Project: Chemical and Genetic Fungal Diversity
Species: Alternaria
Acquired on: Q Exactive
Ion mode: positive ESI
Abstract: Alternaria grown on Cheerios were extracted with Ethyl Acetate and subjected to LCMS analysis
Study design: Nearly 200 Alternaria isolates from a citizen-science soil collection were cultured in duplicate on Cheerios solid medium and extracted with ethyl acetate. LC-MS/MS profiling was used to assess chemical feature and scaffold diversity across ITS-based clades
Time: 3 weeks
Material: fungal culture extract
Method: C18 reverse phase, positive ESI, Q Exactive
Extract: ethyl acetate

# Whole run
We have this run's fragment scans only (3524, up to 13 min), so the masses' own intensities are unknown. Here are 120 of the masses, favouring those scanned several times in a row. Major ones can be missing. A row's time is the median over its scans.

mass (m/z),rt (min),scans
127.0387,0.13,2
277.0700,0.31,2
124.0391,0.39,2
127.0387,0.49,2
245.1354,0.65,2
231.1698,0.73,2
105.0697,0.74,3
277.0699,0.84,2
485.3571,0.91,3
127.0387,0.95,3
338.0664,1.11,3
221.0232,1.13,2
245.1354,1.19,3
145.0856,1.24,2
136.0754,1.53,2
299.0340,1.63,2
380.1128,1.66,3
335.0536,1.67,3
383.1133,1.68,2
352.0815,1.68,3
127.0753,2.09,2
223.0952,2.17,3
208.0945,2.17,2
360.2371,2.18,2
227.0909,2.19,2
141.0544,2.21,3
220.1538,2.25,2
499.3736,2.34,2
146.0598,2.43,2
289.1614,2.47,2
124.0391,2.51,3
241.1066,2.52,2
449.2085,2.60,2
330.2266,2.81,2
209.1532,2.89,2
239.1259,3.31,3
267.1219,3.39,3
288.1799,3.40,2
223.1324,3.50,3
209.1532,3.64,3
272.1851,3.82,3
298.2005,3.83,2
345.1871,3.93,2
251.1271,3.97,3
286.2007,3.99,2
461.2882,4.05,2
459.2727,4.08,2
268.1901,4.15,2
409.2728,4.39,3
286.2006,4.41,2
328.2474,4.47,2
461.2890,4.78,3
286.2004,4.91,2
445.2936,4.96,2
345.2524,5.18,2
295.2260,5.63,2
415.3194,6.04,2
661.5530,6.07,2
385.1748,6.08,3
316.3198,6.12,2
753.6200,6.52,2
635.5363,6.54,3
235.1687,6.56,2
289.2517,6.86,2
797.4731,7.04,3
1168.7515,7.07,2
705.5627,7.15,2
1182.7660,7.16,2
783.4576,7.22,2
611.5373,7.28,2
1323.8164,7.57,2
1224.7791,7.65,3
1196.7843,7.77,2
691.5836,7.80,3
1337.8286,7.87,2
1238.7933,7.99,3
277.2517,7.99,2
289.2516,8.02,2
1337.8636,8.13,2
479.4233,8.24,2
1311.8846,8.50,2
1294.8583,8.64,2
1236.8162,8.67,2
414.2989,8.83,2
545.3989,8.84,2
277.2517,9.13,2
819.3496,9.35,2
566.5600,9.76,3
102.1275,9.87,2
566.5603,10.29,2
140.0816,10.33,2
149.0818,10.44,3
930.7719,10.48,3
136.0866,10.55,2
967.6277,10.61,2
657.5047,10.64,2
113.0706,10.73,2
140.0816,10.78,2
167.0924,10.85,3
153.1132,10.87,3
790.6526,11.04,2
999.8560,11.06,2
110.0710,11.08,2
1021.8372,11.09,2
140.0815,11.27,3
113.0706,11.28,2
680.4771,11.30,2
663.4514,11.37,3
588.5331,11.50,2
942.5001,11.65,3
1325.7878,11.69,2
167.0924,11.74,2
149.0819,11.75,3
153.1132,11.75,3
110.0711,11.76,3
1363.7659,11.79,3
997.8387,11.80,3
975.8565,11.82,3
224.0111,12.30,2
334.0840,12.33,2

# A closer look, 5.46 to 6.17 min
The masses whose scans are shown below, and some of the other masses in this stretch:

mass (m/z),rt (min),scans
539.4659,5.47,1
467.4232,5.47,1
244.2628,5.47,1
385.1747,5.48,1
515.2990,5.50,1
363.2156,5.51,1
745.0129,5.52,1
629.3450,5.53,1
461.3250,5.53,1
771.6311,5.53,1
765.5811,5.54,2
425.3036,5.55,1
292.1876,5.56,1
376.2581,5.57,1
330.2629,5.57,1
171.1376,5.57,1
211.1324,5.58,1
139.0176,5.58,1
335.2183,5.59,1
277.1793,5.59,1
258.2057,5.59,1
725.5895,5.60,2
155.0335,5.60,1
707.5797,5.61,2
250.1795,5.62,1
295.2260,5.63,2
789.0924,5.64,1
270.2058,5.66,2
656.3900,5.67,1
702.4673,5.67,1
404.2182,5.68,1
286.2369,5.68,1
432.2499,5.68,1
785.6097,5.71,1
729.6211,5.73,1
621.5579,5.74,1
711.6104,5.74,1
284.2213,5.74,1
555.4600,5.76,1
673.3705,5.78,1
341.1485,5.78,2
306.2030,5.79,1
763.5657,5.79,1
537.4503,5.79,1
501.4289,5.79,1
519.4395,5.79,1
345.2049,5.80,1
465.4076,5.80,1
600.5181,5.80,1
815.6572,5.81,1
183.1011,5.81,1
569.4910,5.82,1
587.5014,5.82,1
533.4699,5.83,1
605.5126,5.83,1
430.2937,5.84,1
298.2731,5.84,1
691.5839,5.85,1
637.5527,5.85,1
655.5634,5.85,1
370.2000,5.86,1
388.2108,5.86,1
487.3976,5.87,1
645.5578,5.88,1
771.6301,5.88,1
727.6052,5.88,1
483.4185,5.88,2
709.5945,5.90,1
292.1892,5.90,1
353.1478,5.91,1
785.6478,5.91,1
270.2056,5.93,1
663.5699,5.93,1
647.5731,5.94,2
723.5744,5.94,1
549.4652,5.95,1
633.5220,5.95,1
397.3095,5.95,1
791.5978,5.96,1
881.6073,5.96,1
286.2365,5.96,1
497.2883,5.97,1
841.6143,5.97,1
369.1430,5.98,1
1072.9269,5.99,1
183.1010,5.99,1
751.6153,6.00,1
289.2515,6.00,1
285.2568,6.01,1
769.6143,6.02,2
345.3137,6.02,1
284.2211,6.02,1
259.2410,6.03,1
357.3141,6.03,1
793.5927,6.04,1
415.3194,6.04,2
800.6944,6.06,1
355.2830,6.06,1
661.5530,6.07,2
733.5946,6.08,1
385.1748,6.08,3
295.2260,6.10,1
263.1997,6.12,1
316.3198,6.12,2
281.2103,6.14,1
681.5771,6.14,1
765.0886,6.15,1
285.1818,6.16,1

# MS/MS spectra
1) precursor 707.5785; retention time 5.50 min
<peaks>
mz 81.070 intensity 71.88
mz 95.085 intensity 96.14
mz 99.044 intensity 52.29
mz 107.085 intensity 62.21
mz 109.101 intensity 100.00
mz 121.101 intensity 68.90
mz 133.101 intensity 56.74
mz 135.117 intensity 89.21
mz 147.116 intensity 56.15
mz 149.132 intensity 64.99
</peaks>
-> Low-mass fragments fit 149.132 C11H17+, 147.116 C11H15+, 135.117 C10H15+, 133.101 C10H13+, 109.101 C8H13+, 107.085 C8H11+, 99.044 C5H7O2+, 95.085 C7H11+, 81.070 C6H9+.

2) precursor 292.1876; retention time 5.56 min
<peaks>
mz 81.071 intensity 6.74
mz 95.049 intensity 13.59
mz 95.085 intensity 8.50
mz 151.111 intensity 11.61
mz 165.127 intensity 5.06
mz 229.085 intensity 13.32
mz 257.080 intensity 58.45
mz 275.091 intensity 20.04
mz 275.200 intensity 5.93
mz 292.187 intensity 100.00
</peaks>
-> Ion formula C15H27NNaO3+; adduct and structure open. This ion alone may not settle the call.

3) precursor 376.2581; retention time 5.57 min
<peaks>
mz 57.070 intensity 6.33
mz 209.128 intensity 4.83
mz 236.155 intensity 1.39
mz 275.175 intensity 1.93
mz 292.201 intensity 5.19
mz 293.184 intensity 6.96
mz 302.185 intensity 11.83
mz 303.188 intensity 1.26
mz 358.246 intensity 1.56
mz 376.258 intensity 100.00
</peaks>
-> [M+H]+ of C21H33N3O3, probably CC(C)(C)C(=O)Nc1cc(NC(=O)C(C)(C)C)cc(NC(=O)C(C)(C)C)c1. Estimated probability 0.74.
Structure candidates for C21H33N3O3 [M+H]+, most likely first:
- CC(C)(C)C(=O)Nc1cc(NC(=O)C(C)(C)C)cc(NC(=O)C(C)(C)C)c1 0.74
- none of these 0.26
Assigned peaks:
- 376.258 = C21H34N3O3+ (precursor)
- 302.185 = C17H24N3O2+ loss of C4H10O
- 293.184 = C16H25N2O3+ loss of C5H9N
- 292.201 = C16H26N3O2+ loss of C5H8O
- 275.175 = C16H23N2O2+
- 236.155 = C18H20+•
- 209.128 = C11H17N2O2+
- 57.070 = C4H9+

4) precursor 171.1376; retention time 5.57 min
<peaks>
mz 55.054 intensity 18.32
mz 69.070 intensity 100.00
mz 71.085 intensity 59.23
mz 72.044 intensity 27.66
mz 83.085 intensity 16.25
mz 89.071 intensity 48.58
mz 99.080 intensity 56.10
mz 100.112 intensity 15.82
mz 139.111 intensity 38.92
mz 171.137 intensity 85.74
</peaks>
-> Ion C10H19O2+, likely [M+H]+ of C10H18O2; structure open. Estimated probability 0.78.
Assigned peaks:
- 171.137 = C10H19O2+ (precursor)
- 139.111 = C9H15O+ loss of CH4O
- 99.080 = C6H11O+ loss of C4H8O
- 83.085 = C6H11+ loss of C4H8O2
- 71.085 = C5H11+
- 69.070 = C5H9+
- 55.054 = C4H7+

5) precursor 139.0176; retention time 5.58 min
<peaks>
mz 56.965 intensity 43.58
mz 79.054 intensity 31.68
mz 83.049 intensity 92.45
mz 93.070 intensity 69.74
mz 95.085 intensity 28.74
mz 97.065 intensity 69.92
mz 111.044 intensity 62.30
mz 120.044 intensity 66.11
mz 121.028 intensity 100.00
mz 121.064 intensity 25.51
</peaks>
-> Likely calcium adduct ion: CaC4H7N2O+. A better scan would help confirm this. Estimated probability 0.77.

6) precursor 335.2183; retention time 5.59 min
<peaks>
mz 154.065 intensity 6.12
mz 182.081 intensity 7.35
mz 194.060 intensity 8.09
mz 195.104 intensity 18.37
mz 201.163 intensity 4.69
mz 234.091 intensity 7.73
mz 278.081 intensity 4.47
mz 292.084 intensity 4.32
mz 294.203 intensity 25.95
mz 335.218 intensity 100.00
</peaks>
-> Ion formula C18H32NaO4+; adduct and structure open. A better scan would help confirm this.

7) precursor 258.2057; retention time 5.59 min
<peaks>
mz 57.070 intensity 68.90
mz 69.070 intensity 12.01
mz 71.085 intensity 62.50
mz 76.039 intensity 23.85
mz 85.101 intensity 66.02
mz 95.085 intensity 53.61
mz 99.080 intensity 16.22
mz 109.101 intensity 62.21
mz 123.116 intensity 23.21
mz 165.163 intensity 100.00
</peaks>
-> Ion C14H28NO3+, likely [M+H]+ of C14H27NO3; structure open. Estimated probability 0.98.
Assigned peaks:
- 165.163 = C12H21+ loss of C2H7NO3
- 109.101 = C8H13+
- 99.080 = C6H11O+
- 95.085 = C7H11+
- 85.101 = C6H13+
- 76.039 = C2H6NO2+
- 71.085 = C5H11+
- 69.070 = C5H9+
- 57.070 = C4H9+

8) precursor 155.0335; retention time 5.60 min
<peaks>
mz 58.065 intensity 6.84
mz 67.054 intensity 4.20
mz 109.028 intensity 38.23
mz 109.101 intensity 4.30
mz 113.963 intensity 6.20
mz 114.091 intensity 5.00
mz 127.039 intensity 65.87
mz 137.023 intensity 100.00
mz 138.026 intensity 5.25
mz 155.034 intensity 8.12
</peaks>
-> Ion C7H7O4+, likely [M+H]+ of C7H6O4; structure open. Estimated probability 0.90.
Assigned peaks:
- 155.034 = C7H7O4+ (precursor)
- 137.023 = C7H5O3+ loss of H2O
- 127.039 = C6H7O3+ loss of CO
- 109.028 = C6H5O2+ loss of CH2O2
- 67.054 = C5H7+ loss of C2O4

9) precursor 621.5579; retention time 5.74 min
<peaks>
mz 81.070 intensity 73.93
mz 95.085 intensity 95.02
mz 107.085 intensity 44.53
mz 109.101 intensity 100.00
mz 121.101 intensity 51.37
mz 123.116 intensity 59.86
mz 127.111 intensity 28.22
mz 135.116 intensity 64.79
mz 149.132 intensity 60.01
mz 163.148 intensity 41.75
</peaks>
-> The ion is best explained as C43H73O2+.
Assigned peaks:
- 163.148 = C12H19+
- 149.132 = C11H17+
- 135.116 = C10H15+
- 127.111 = C8H15O+
- 109.101 = C8H13+
- 107.085 = C8H11+
- 95.085 = C7H11+
- 81.070 = C6H9+

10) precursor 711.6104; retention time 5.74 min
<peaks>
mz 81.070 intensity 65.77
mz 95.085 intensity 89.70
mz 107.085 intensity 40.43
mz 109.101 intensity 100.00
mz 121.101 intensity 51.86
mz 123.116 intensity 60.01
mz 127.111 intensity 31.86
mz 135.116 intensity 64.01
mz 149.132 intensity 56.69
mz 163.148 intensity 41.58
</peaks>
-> Tentative formulas, best first: C43H83O7+ 0.82. If right, neutral C43H82O7, [M+H]+. If C43H83O7+: fragment formulas: 163.148 C12H19+, 149.132 C11H17+, 135.116 C10H15+, 127.111 C8H15O+, 109.101 C8H13+, 107.085 C8H11+, 95.085 C7H11+, 81.070 C6H9+.

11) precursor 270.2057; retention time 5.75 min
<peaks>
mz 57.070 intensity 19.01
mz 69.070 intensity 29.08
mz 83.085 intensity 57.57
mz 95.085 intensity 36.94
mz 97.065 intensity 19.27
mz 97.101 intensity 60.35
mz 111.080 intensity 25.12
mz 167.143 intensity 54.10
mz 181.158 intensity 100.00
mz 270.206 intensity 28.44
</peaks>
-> Ion formula C15H28NO3+; adduct and structure open. Estimated probability 0.99.
Assigned peaks:
- 270.206 = C15H28NO3+ (precursor)
- 181.158 = C12H21O+ loss of C3H7NO2
- 167.143 = C11H19O+
- 111.080 = C7H11O+
- 97.101 = C7H13+
- 97.065 = C6H9O+
- 95.085 = C7H11+
- 83.085 = C6H11+
- 69.070 = C5H9+
- 57.070 = C4H9+

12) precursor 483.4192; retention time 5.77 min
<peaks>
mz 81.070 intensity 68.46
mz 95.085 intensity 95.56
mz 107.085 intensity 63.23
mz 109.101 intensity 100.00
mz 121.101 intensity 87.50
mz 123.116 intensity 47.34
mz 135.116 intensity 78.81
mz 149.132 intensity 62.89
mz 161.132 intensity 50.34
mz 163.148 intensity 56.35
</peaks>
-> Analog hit: Protopanaxadiol | CC(C)=CCCC(C)(O)C1CCC2(C)C1C(O)CC1C3(C)CCC(O)C(C)(C)C3CCC12C | [M+H-2H2O]+ | delta +58.0419 | +C3H6O. That gives C33H55O2+. The link is tentative.
Assigned peaks:
- 163.148 = C12H19+
- 161.132 = C12H17+
- 149.132 = C11H17+
- 135.116 = C10H15+
- 109.101 = C8H13+
- 107.085 = C8H11+
- 95.085 = C7H11+
- 81.070 = C6H9+

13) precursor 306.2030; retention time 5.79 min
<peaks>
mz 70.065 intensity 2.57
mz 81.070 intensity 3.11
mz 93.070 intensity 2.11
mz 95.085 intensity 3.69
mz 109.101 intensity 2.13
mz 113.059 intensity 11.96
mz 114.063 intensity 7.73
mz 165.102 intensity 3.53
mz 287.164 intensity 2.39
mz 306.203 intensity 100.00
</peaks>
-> Ion formula C16H29NNaO3+; adduct and structure open. This ion alone may not settle the call. Estimated probability 0.96.
Assigned peaks:
- 306.203 = C16H29NNaO3+ (precursor)
- 113.059 = C6H9O2+
- 109.101 = C8H13+
- 95.085 = C7H11+
- 93.070 = C7H9+
- 81.070 = C6H9+
- 70.065 = C4H8N+

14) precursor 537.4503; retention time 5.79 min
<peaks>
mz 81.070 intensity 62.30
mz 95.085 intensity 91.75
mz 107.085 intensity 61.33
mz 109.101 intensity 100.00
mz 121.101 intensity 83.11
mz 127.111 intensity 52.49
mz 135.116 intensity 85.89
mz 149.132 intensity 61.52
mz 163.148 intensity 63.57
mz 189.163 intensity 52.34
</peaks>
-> Ion formula probably C33H61O5+. This ion alone may not settle the call. Estimated probability 0.75.
Assigned peaks:
- 189.163 = C14H21+
- 163.148 = C12H19+
- 149.132 = C11H17+
- 135.116 = C10H15+
- 127.111 = C8H15O+
- 109.101 = C8H13+
- 107.085 = C8H11+
- 95.085 = C7H11+
- 81.070 = C6H9+

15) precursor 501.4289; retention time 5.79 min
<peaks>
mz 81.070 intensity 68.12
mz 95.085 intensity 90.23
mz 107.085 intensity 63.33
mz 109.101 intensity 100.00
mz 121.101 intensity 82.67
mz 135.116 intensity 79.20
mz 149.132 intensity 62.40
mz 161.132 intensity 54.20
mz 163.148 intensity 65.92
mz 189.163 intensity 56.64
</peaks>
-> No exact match. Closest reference: Uvaol, CC1CCC2(CO)CCC3(C)C(=CCC4C5(C)CCC(O)C(C)(C)C5CCC43C)C2C1C ([M+H]+ 443.3884), shifted by +58.0419 (+C3H6O). That gives C33H56O3 ([M+H]+). The link is tentative.
Assigned peaks:
- 189.163 = C14H21+
- 163.148 = C12H19+
- 161.132 = C12H17+
- 149.132 = C11H17+
- 135.116 = C10H15+
- 109.101 = C8H13+
- 107.085 = C8H11+
- 95.085 = C7H11+
- 81.070 = C6H9+

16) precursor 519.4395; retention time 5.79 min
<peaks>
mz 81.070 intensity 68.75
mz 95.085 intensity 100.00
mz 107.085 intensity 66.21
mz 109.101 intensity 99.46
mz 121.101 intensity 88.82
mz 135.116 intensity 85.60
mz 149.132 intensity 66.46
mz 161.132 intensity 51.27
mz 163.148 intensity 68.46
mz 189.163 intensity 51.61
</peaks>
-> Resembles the [M+H]+ spectrum of Panaxadiol (CC1(C)CCCC(C)(C2CCC3(C)C2C(O)CC2C4(C)CCC(O)C(C)(C)C4CCC23C)O1, m/z 461.3989); the precursor differs by +C3H6O. That gives C33H58O4 ([M+H]+). The link is tentative.
Assigned peaks:
- 189.163 = C14H21+
- 163.148 = C12H19+
- 161.132 = C12H17+
- 149.132 = C11H17+
- 135.116 = C10H15+
- 109.101 = C8H13+
- 107.085 = C8H11+
- 95.085 = C7H11+
- 81.070 = C6H9+

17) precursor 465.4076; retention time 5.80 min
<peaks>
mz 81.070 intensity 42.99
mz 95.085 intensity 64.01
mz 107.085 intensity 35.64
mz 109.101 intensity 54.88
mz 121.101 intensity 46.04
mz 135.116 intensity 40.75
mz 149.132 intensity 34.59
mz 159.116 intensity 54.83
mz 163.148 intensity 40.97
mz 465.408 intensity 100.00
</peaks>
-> Appears at about the same time as scan 15, and together they fit one molecule, C33H56O3, as [M+H]+ there and [M+H-2H2O]+ here. So this ion is probably C33H53O+.
Assigned peaks:
- 465.408 = C33H53O+ (precursor)
- 163.148 = C12H19+
- 159.116 = C12H15+
- 149.132 = C11H17+
- 135.116 = C10H15+
- 109.101 = C8H13+
- 107.085 = C8H11+
- 95.085 = C7H11+
- 81.070 = C6H9+

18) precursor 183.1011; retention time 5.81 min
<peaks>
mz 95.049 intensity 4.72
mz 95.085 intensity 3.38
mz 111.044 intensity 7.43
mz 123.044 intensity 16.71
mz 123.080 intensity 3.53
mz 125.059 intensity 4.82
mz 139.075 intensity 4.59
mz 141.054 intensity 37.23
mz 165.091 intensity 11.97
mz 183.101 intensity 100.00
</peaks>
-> Ion formula C10H15O3+; adduct and structure open. Estimated probability 1.00.
Assigned peaks:
- 183.101 = C10H15O3+ (precursor)
- 165.091 = C10H13O2+ loss of H2O
- 141.054 = C7H9O3+ loss of C3H6
- 139.075 = C8H11O2+ loss of C2H4O
- 125.059 = C7H9O2+ loss of C3H6O
- 123.080 = C8H11O+ loss of C2H4O2
- 123.044 = C7H7O2+ loss of C3H8O
- 111.044 = C6H7O2+ loss of C4H8O
- 95.085 = C7H11+ loss of C3H4O3
- 95.049 = C6H7O+ loss of C4H8O2

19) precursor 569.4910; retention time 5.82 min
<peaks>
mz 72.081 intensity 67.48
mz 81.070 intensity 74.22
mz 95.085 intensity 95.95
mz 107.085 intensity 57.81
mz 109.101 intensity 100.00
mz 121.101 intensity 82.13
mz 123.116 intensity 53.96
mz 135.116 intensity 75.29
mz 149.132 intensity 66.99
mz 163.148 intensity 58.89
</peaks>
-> Ion formula probably C38H65O3+. This ion alone may not settle the call. Estimated probability 0.74.
Assigned peaks:
- 163.148 = C12H19+
- 149.132 = C11H17+
- 135.116 = C10H15+
- 109.101 = C8H13+
- 107.085 = C8H11+
- 95.085 = C7H11+
- 81.070 = C6H9+

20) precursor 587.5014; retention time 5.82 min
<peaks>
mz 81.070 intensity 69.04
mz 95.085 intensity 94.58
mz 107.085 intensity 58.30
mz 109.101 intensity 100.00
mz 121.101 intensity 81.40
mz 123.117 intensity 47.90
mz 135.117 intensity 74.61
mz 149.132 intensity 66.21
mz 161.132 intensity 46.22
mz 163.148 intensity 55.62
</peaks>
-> Ion formula probably C38H67O4+. Estimated probability 0.76.
Assigned peaks:
- 163.148 = C12H19+
- 161.132 = C12H17+
- 149.132 = C11H17+
- 135.117 = C10H15+
- 109.101 = C8H13+
- 107.085 = C8H11+
- 95.085 = C7H11+
- 81.070 = C6H9+

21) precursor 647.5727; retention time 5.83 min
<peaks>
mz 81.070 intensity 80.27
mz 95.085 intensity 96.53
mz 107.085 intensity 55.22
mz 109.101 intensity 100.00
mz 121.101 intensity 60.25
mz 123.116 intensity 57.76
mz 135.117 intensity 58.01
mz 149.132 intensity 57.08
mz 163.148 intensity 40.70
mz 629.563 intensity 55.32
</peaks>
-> Tentative formulas, best first: C45H75O2+ 0.89. If C45H75O2+: fragment formulas: 629.563 C45H73O+, 163.148 C12H19+, 149.132 C11H17+, 135.117 C10H15+, 109.101 C8H13+, 107.085 C8H11+, 95.085 C7H11+, 81.070 C6H9+. Mass differences fit H2O to 629.563.

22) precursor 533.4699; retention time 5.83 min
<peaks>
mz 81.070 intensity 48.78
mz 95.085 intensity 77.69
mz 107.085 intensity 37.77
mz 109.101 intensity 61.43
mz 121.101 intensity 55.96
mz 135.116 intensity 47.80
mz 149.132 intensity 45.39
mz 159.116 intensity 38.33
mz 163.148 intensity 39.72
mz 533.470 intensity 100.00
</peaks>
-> The ion is best explained as C38H61O+.
Assigned peaks:
- 533.470 = C38H61O+ (precursor)
- 163.148 = C12H19+
- 159.116 = C12H15+
- 149.132 = C11H17+
- 135.116 = C10H15+
- 109.101 = C8H13+
- 107.085 = C8H11+
- 95.085 = C7H11+
- 81.070 = C6H9+

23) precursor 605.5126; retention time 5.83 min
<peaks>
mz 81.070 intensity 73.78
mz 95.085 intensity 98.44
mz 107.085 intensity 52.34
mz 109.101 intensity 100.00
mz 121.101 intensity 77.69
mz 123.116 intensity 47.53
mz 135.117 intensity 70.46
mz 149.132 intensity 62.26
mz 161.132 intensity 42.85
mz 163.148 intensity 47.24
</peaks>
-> Ion formula probably C38H69O5+. Estimated probability 0.63.
Assigned peaks:
- 163.148 = C12H19+
- 161.132 = C12H17+
- 149.132 = C11H17+
- 135.117 = C10H15+
- 109.101 = C8H13+
- 107.085 = C8H11+
- 95.085 = C7H11+
- 81.070 = C6H9+

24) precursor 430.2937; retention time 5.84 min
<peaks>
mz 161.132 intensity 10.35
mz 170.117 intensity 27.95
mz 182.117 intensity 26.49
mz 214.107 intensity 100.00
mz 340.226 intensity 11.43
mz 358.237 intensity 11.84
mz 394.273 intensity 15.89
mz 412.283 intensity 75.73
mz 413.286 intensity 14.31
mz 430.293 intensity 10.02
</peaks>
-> Level 2: C26H39NO4 | [M+H]+ | CCC(C)c1c(O)c(C(=O)C2C3C(C)CC(C)CC3C=CC2C2(C)OC2C)c(O)n1C.
Assigned peaks:
- 430.293 = C26H40NO4+ (precursor)
- 412.283 = C26H38NO3+ loss of H2O
- 394.273 = C26H36NO2+ loss of 2 H2O
- 358.237 = C22H32NO3+ loss of C4H8O
- 340.226 = C22H30NO2+ loss of C4H10O2
- 214.107 = C10H16NO4+
- 182.117 = C10H16NO2+
- 170.117 = C9H16NO2+
- 161.132 = C12H17+

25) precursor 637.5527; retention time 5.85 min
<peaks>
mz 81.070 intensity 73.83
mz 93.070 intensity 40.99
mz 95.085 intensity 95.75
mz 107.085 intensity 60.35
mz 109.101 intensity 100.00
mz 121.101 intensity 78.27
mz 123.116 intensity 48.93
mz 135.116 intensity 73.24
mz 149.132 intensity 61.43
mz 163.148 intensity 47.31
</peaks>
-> Ion C43H73O3+; neutral C43H72O3, RDBE 8; structure open.
Assigned peaks:
- 163.148 = C12H19+
- 149.132 = C11H17+
- 135.116 = C10H15+
- 109.101 = C8H13+
- 107.085 = C8H11+
- 95.085 = C7H11+
- 93.070 = C7H9+
- 81.070 = C6H9+

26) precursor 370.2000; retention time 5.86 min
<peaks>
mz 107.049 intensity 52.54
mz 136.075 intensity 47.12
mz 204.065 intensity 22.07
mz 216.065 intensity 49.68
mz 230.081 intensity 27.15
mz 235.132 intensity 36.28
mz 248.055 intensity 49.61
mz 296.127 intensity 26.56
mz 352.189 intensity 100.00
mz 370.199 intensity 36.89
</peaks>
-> Ion formula C22H28NO4+; adduct and structure open. Estimated probability 1.00.
Assigned peaks:
- 370.199 = C22H28NO4+ (precursor)
- 352.189 = C22H26NO3+ loss of H2O
- 296.127 = C18H18NO3+ loss of C4H10O
- 235.132 = C14H19O3+
- 230.081 = C13H12NO3+
- 216.065 = C12H10NO3+
- 204.065 = C11H10NO3+
- 136.075 = C8H10NO+
- 107.049 = C7H7O+

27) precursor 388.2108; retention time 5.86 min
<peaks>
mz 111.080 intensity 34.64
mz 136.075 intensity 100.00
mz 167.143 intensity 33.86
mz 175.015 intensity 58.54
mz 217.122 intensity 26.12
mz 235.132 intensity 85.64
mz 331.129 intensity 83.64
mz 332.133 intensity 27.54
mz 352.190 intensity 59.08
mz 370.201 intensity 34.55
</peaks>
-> [M+H]+ of C22H29NO5; best candidate, uncertain: Vancouverone B, CC=C(C)CC(C)CC(C)C(O)=C1C(=O)NC(C(O)c2ccc(O)cc2)C1=O. A better scan would help confirm this. Estimated probability 0.58.
Structure candidates for C22H29NO5 [M+H]+, most likely first:
- Vancouverone B, CC=C(C)CC(C)CC(C)C(O)=C1C(=O)NC(C(O)c2ccc(O)cc2)C1=O 0.58
- none of these 0.42
Assigned peaks:
- 370.201 = C22H28NO4+ loss of H2O
- 352.190 = C22H26NO3+ loss of 2 H2O
- 235.132 = C14H19O3+
- 217.122 = C14H17O2+
- 167.143 = C11H19O+
- 136.075 = C8H10NO+
- 111.080 = C7H11O+

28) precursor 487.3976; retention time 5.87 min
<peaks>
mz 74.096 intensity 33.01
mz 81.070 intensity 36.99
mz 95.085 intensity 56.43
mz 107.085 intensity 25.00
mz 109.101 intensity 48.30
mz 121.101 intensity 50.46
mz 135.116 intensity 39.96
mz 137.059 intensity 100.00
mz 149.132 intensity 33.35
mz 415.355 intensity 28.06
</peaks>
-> Ion C28H55O6+, likely [M+H]+ of C28H54O6; structure open. Estimated probability 0.88.
Assigned peaks:
- 415.355 = C28H47O2+
- 149.132 = C11H17+
- 137.059 = C8H9O2+
- 135.116 = C10H15+
- 109.101 = C8H13+
- 107.085 = C8H11+
- 95.085 = C7H11+
- 81.070 = C6H9+

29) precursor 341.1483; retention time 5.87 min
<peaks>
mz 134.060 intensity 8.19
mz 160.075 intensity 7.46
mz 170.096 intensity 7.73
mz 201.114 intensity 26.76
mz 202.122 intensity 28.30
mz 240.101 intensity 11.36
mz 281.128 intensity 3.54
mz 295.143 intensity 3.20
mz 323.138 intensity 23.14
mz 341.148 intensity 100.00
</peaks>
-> Ion C19H21N2O4+, likely [M+H]+ of C19H20N2O4; structure open. Estimated probability 0.98.
Structure candidates for C19H20N2O4 [M+H]+, most likely first:
- CC(=O)C1=C(O)C2C3C(=O)c4c(N)cccc4CC3C(C)(C)N2C1=O (in silico) 0.22
- none of these 0.78
Assigned peaks:
- 341.148 = C19H21N2O4+ (precursor)
- 323.138 = C19H19N2O3+ loss of H2O
- 295.143 = C18H19N2O2+ loss of CH2O2
- 281.128 = C17H17N2O2+ loss of C2H4O2
- 240.101 = C15H14NO2+
- 202.122 = C13H16NO+
- 201.114 = C13H15NO+•
- 170.096 = C12H12N+
- 160.075 = C10H10NO+
- 134.060 = C8H8NO+

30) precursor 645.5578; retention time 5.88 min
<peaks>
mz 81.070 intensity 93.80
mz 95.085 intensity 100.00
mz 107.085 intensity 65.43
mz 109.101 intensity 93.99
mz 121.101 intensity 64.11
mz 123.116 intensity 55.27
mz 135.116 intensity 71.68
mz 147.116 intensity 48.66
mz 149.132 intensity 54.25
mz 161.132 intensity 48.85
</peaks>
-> Level 4: C45H73O2+.
Assigned peaks:
- 161.132 = C12H17+
- 149.132 = C11H17+
- 147.116 = C11H15+
- 135.116 = C10H15+
- 109.101 = C8H13+
- 107.085 = C8H11+
- 95.085 = C7H11+
- 81.070 = C6H9+

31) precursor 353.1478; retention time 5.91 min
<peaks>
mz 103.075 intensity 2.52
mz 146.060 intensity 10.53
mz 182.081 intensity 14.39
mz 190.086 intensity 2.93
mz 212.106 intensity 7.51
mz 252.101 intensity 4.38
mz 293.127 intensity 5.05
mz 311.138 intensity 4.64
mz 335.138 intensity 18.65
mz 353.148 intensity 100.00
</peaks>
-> Ion C20H21N2O4+, likely [M+H]+ of C20H20N2O4; structure open. Estimated probability 0.91.
Structure candidates for C20H20N2O4 [M+H]+, most likely first:
- CC(=O)C1=C(O)C2C3C4C(=O)Nc5cccc(c54)CC3C(C)(C)N2C1=O (in silico) 0.13
- none of these 0.87
Assigned peaks:
- 353.148 = C20H21N2O4+ (precursor)
- 335.138 = C20H19N2O3+ loss of H2O
- 311.138 = C18H19N2O3+ loss of C2H2O
- 293.127 = C18H17N2O2+ loss of C2H4O2
- 252.101 = C16H14NO2+
- 212.106 = C14H14NO+
- 190.086 = C11H12NO2+
- 182.081 = C9H12NO3+
- 146.060 = C9H8NO+
- 103.075 = C5H11O2+

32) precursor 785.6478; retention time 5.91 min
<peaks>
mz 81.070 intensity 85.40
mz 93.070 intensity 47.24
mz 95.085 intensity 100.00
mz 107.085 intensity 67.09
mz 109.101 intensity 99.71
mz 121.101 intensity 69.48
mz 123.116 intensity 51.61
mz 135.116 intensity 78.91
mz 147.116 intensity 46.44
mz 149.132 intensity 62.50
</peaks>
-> Low-mass fragments fit 149.132 C11H17+, 147.116 C11H15+, 135.116 C10H15+, 109.101 C8H13+, 107.085 C8H11+, 95.085 C7H11+, 93.070 C7H9+, 81.070 C6H9+.

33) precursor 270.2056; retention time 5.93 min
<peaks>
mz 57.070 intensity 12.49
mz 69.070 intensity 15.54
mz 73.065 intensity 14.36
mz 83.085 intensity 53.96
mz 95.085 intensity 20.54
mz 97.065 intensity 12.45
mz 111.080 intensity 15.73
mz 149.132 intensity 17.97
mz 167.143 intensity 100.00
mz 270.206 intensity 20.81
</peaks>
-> Ion formula C15H28NO3+; adduct and structure open. Estimated probability 0.96.
Assigned peaks:
- 270.206 = C15H28NO3+ (precursor)
- 167.143 = C11H19O+
- 149.132 = C11H17+
- 111.080 = C7H11O+
- 97.065 = C6H9O+
- 95.085 = C7H11+
- 83.085 = C6H11+
- 73.065 = C4H9O+
- 69.070 = C5H9+
- 57.070 = C4H9+

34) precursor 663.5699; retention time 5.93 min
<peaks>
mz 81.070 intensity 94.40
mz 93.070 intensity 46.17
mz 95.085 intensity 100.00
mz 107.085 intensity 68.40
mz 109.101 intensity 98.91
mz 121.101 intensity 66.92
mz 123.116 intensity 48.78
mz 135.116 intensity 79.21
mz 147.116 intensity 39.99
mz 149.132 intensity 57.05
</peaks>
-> Ion formula probably C45H75O3+. Estimated probability 0.59.
Assigned peaks:
- 149.132 = C11H17+
- 147.116 = C11H15+
- 135.116 = C10H15+
- 109.101 = C8H13+
- 107.085 = C8H11+
- 95.085 = C7H11+
- 93.070 = C7H9+
- 81.070 = C6H9+

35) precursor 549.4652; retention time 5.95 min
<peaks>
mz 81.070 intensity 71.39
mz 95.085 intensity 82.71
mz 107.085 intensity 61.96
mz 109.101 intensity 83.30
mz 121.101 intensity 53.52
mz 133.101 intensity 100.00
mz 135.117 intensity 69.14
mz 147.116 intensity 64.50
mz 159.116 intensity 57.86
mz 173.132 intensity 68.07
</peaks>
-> Precursor ion composition C38H61O2+; no structure assigned.
Assigned peaks:
- 173.132 = C13H17+
- 159.116 = C12H15+
- 147.116 = C11H15+
- 135.117 = C10H15+
- 133.101 = C10H13+
- 109.101 = C8H13+
- 107.085 = C8H11+
- 95.085 = C7H11+
- 81.070 = C6H9+

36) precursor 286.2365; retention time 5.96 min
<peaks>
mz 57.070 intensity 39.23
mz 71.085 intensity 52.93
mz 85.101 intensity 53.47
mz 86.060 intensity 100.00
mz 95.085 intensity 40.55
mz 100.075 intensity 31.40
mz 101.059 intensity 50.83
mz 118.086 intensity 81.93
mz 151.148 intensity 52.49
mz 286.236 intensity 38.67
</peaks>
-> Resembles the [M+H]+ spectrum of Val-C9:0 (CCCCCCCCC(=O)NC(C(=O)O)C(C)C, m/z 258.2064); the precursor differs by +C2H4. That gives C16H31NO3 ([M+H]+). The link is tentative.
Assigned peaks:
- 286.236 = C16H32NO3+ (precursor)
- 151.148 = C11H19+
- 118.086 = C5H12NO2+
- 101.059 = C5H9O2+
- 100.075 = C5H10NO+
- 95.085 = C7H11+
- 86.060 = C4H8NO+
- 85.101 = C6H13+
- 71.085 = C5H11+
- 57.070 = C4H9+

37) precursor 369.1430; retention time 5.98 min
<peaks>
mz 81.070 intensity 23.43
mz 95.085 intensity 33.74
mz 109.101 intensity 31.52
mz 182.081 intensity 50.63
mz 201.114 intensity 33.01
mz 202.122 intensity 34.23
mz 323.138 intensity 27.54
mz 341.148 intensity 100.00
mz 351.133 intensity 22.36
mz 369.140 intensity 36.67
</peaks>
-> Ion formula probably C20H21N2O5+. Estimated probability 0.68.
Assigned peaks:
- 369.140 = C20H21N2O5+ (precursor)
- 351.133 = C20H19N2O4+ loss of H2O
- 341.148 = C19H21N2O4+ loss of CO
- 323.138 = C19H19N2O3+ loss of CH2O2
- 202.122 = C13H16NO+
- 201.114 = C13H15NO+•
- 182.081 = C9H12NO3+
- 109.101 = C8H13+
- 95.085 = C7H11+
- 81.070 = C6H9+

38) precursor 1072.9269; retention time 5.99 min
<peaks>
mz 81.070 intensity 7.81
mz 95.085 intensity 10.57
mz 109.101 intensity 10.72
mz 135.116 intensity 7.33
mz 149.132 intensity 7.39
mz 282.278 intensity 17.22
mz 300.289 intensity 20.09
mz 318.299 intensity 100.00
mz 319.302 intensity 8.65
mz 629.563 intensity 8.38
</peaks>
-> Low-mass fragments fit 149.132 C11H17+, 135.116 C10H15+, 109.101 C8H13+, 95.085 C7H11+, 81.070 C6H9+.

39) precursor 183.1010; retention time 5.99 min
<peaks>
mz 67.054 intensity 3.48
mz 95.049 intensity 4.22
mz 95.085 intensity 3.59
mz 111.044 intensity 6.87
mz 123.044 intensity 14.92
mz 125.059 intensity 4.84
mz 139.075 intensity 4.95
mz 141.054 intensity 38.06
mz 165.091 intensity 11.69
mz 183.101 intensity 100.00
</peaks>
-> Ion formula C10H15O3+; adduct and structure open. Estimated probability 1.00.
Assigned peaks:
- 183.101 = C10H15O3+ (precursor)
- 165.091 = C10H13O2+ loss of H2O
- 141.054 = C7H9O3+ loss of C3H6
- 139.075 = C8H11O2+ loss of C2H4O
- 125.059 = C7H9O2+ loss of C3H6O
- 123.044 = C7H7O2+ loss of C3H8O
- 111.044 = C6H7O2+ loss of C4H8O
- 95.085 = C7H11+ loss of C3H4O3
- 95.049 = C6H7O+ loss of C4H8O2
- 67.054 = C5H7+

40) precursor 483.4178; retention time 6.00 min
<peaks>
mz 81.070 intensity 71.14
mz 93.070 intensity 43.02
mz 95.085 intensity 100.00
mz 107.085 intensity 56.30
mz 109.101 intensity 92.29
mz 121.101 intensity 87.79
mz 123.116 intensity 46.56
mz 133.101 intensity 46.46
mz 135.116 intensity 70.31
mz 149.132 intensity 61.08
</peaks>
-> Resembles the [M+H-2H2O]+ spectrum of Protopanaxadiol (CC(C)=CCCC(C)(O)C1CCC2(C)C1C(O)CC1C3(C)CCC(O)C(C)(C)C3CCC12C, m/z 425.3778); the precursor differs by +C3H6O. Ion formula C33H55O2+. The formula is firmer than the structure.
Assigned peaks:
- 149.132 = C11H17+
- 135.116 = C10H15+
- 133.101 = C10H13+
- 109.101 = C8H13+
- 107.085 = C8H11+
- 95.085 = C7H11+
- 93.070 = C7H9+
- 81.070 = C6H9+

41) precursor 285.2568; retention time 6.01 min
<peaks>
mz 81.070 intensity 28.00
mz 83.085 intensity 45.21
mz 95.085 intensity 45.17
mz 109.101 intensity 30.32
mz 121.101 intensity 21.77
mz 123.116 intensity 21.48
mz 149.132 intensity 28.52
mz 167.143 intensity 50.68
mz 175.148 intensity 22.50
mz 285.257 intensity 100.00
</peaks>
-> Ion formula probably C21H33+. Estimated probability 0.82.
Structure candidates, most likely first:
- pregnanediol, CC(O)C1CCC2C3CCC4CC(O)CCC4(C)C3CCC12C as [M+H-2H2O]+ 0.16
- C=C1CCC2C3CC=C4CC(C)CCC4(C)C3CCC12C as [M+H]+ 0.06
- 5alpha-pregnene-3beta-ol, C=CC1CCC2C3CCC4CC(O)CCC4(C)C3CCC12C as [M+H-H2O]+ 0.05
- none of these 0.73
Assigned peaks:
- 285.257 = C21H33+ (precursor)
- 175.148 = C13H19+
- 149.132 = C11H17+
- 109.101 = C8H13+
- 95.085 = C7H11+
- 83.085 = C6H11+
- 81.070 = C6H9+

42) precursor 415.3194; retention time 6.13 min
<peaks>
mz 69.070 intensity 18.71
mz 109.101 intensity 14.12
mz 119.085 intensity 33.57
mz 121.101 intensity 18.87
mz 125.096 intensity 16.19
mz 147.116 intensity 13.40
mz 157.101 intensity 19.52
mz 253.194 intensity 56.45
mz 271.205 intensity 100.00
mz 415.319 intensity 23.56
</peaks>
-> Formula C27H42O3, ion [M+H]+. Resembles diosgenin (C1(O)CCC2(C)C(=CCC3C2CCC2(C)C3CC3OC4(CCC(C)CO4)C(C)C32)C1) but not peak for peak; possibly an isomer.
Assigned peaks:
- 415.319 = C27H43O3+ (precursor)
- 271.205 = C19H27O+
- 253.194 = C19H25+
- 157.101 = C12H13+
- 147.116 = C11H15+
- 119.085 = C9H11+
- 109.101 = C8H13+

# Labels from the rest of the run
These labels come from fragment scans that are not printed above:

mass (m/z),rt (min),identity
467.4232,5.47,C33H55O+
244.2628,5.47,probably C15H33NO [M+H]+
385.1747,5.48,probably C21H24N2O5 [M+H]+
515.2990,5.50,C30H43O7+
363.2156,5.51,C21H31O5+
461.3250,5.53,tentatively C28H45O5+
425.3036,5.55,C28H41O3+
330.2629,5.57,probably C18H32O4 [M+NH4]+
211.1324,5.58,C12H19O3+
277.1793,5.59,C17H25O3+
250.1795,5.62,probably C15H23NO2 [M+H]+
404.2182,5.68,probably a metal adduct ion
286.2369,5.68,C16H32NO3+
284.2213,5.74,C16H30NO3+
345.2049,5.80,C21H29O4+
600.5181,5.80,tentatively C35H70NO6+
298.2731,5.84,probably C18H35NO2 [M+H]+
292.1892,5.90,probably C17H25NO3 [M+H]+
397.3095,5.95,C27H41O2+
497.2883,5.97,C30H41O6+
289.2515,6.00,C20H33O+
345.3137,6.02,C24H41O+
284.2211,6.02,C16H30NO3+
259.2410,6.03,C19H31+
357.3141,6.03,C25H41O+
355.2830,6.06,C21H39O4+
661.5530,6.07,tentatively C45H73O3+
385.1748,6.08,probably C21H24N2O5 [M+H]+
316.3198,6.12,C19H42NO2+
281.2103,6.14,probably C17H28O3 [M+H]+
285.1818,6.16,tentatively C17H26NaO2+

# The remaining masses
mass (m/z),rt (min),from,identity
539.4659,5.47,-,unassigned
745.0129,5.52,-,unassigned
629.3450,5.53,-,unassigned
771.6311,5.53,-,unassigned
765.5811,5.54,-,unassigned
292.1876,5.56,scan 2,probably C15H27NNaO3+
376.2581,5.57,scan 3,"likely CC(C)(C)C(=O)Nc1cc(NC(=O)C(C)(C)C)cc(NC(=O)C(C)(C)C)c1, C21H33N3O3 [M+H]+, usually a lab contaminant"
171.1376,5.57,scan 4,probably C10H18O2 [M+H]+
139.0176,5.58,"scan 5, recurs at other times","probably a calcium adduct ion (perhaps background, or a peak's tail)"
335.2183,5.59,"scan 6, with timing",probably [M+Na]+ of the molecule that gives 330.2629 (C18H32O4)
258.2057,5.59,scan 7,probably C14H27NO3 [M+H]+
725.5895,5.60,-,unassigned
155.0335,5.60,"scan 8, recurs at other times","probably C7H6O4 [M+H]+ (perhaps background, or a peak's tail)"
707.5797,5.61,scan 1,unassigned
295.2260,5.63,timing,probably [M+H-H2O]+ of the molecule that gives 330.2629 (C18H32O4)
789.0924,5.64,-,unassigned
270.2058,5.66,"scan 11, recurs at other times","C15H28NO3+ (perhaps background, or a peak's tail)"
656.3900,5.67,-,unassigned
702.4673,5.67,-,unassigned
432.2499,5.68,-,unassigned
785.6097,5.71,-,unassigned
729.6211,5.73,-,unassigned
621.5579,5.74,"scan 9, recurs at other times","C43H73O2+ (perhaps background, or a peak's tail)"
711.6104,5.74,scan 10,unassigned
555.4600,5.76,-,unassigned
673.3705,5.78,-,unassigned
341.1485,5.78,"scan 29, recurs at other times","probably C19H20N2O4 [M+H]+ (perhaps background, or a peak's tail)"
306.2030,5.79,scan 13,probably C16H29NNaO3+
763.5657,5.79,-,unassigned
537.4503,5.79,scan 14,tentatively C33H61O5+
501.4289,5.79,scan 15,probably C33H56O3 [M+H]+
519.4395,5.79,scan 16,probably C33H58O4 [M+H]+
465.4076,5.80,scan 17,probably C33H53O+
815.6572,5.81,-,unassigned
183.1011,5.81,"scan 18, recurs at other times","C10H15O3+ (perhaps background, or a peak's tail)"
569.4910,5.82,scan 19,tentatively C38H65O3+
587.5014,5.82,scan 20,tentatively C38H67O4+
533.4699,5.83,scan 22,C38H61O+
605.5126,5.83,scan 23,tentatively C38H69O5+
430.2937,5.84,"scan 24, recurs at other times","putatively CCC(C)c1c(O)c(C(=O)C2C3C(C)CC(C)CC3C=CC2C2(C)OC2C)c(O)n1C, C26H39NO4 [M+H]+ (perhaps background, or a peak's tail)"
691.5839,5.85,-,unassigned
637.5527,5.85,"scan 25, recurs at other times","C43H73O3+ (perhaps background, or a peak's tail)"
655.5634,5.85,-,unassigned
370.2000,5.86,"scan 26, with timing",probably [M+H-H2O]+ of the molecule that gives 388.2108 (tentatively Vancouverone B)
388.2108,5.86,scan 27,"tentatively Vancouverone B, C22H29NO5 [M+H]+"
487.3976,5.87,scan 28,probably C28H54O6 [M+H]+
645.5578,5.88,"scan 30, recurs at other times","C45H73O2+ (perhaps background, or a peak's tail)"
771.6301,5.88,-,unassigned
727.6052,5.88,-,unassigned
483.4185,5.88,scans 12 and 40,C33H55O2+
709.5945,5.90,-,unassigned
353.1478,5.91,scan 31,probably C20H20N2O4 [M+H]+
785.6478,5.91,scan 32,unassigned
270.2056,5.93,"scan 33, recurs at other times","C15H28NO3+ (perhaps background, or a peak's tail)"
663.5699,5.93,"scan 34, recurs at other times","tentatively C45H75O3+ (perhaps background, or a peak's tail)"
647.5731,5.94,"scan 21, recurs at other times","unassigned (perhaps background, or a peak's tail)"
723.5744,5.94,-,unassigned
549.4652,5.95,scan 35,C38H61O2+
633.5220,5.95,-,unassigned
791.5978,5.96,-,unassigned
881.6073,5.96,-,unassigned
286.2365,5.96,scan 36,probably C16H31NO3 [M+H]+
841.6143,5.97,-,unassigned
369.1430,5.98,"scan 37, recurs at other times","tentatively C20H21N2O5+ (perhaps background, or a peak's tail)"
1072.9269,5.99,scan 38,unassigned
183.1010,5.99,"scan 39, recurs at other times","C10H15O3+ (perhaps background, or a peak's tail)"
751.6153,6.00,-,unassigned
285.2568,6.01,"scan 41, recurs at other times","tentatively C21H33+ (perhaps background, or a peak's tail)"
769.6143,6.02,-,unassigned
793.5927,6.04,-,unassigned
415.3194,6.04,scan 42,"tentatively diosgenin or an isomer, C27H42O3 [M+H]+"
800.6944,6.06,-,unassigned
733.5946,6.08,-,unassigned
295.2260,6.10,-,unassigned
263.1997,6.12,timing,probably [M+H-H2O]+ of the molecule that gives 281.2103 (C17H28O3)
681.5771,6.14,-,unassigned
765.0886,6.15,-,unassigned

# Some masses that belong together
- At 5.57 min, 3 masses probably come from one molecule, C18H32O4: 330.2629 [M+NH4]+, 335.2183 [M+Na]+ and 295.2260 [M+H-H2O]+.
- At 5.86 min, 2 masses probably come from one molecule, tentatively Vancouverone B (C22H29NO5): 388.2108 [M+H]+ and 370.2000 [M+H-H2O]+.
- At 6.14 min, 2 masses probably come from one molecule, C17H28O3: 281.2103 [M+H]+ and 263.1997 [M+H-H2O]+.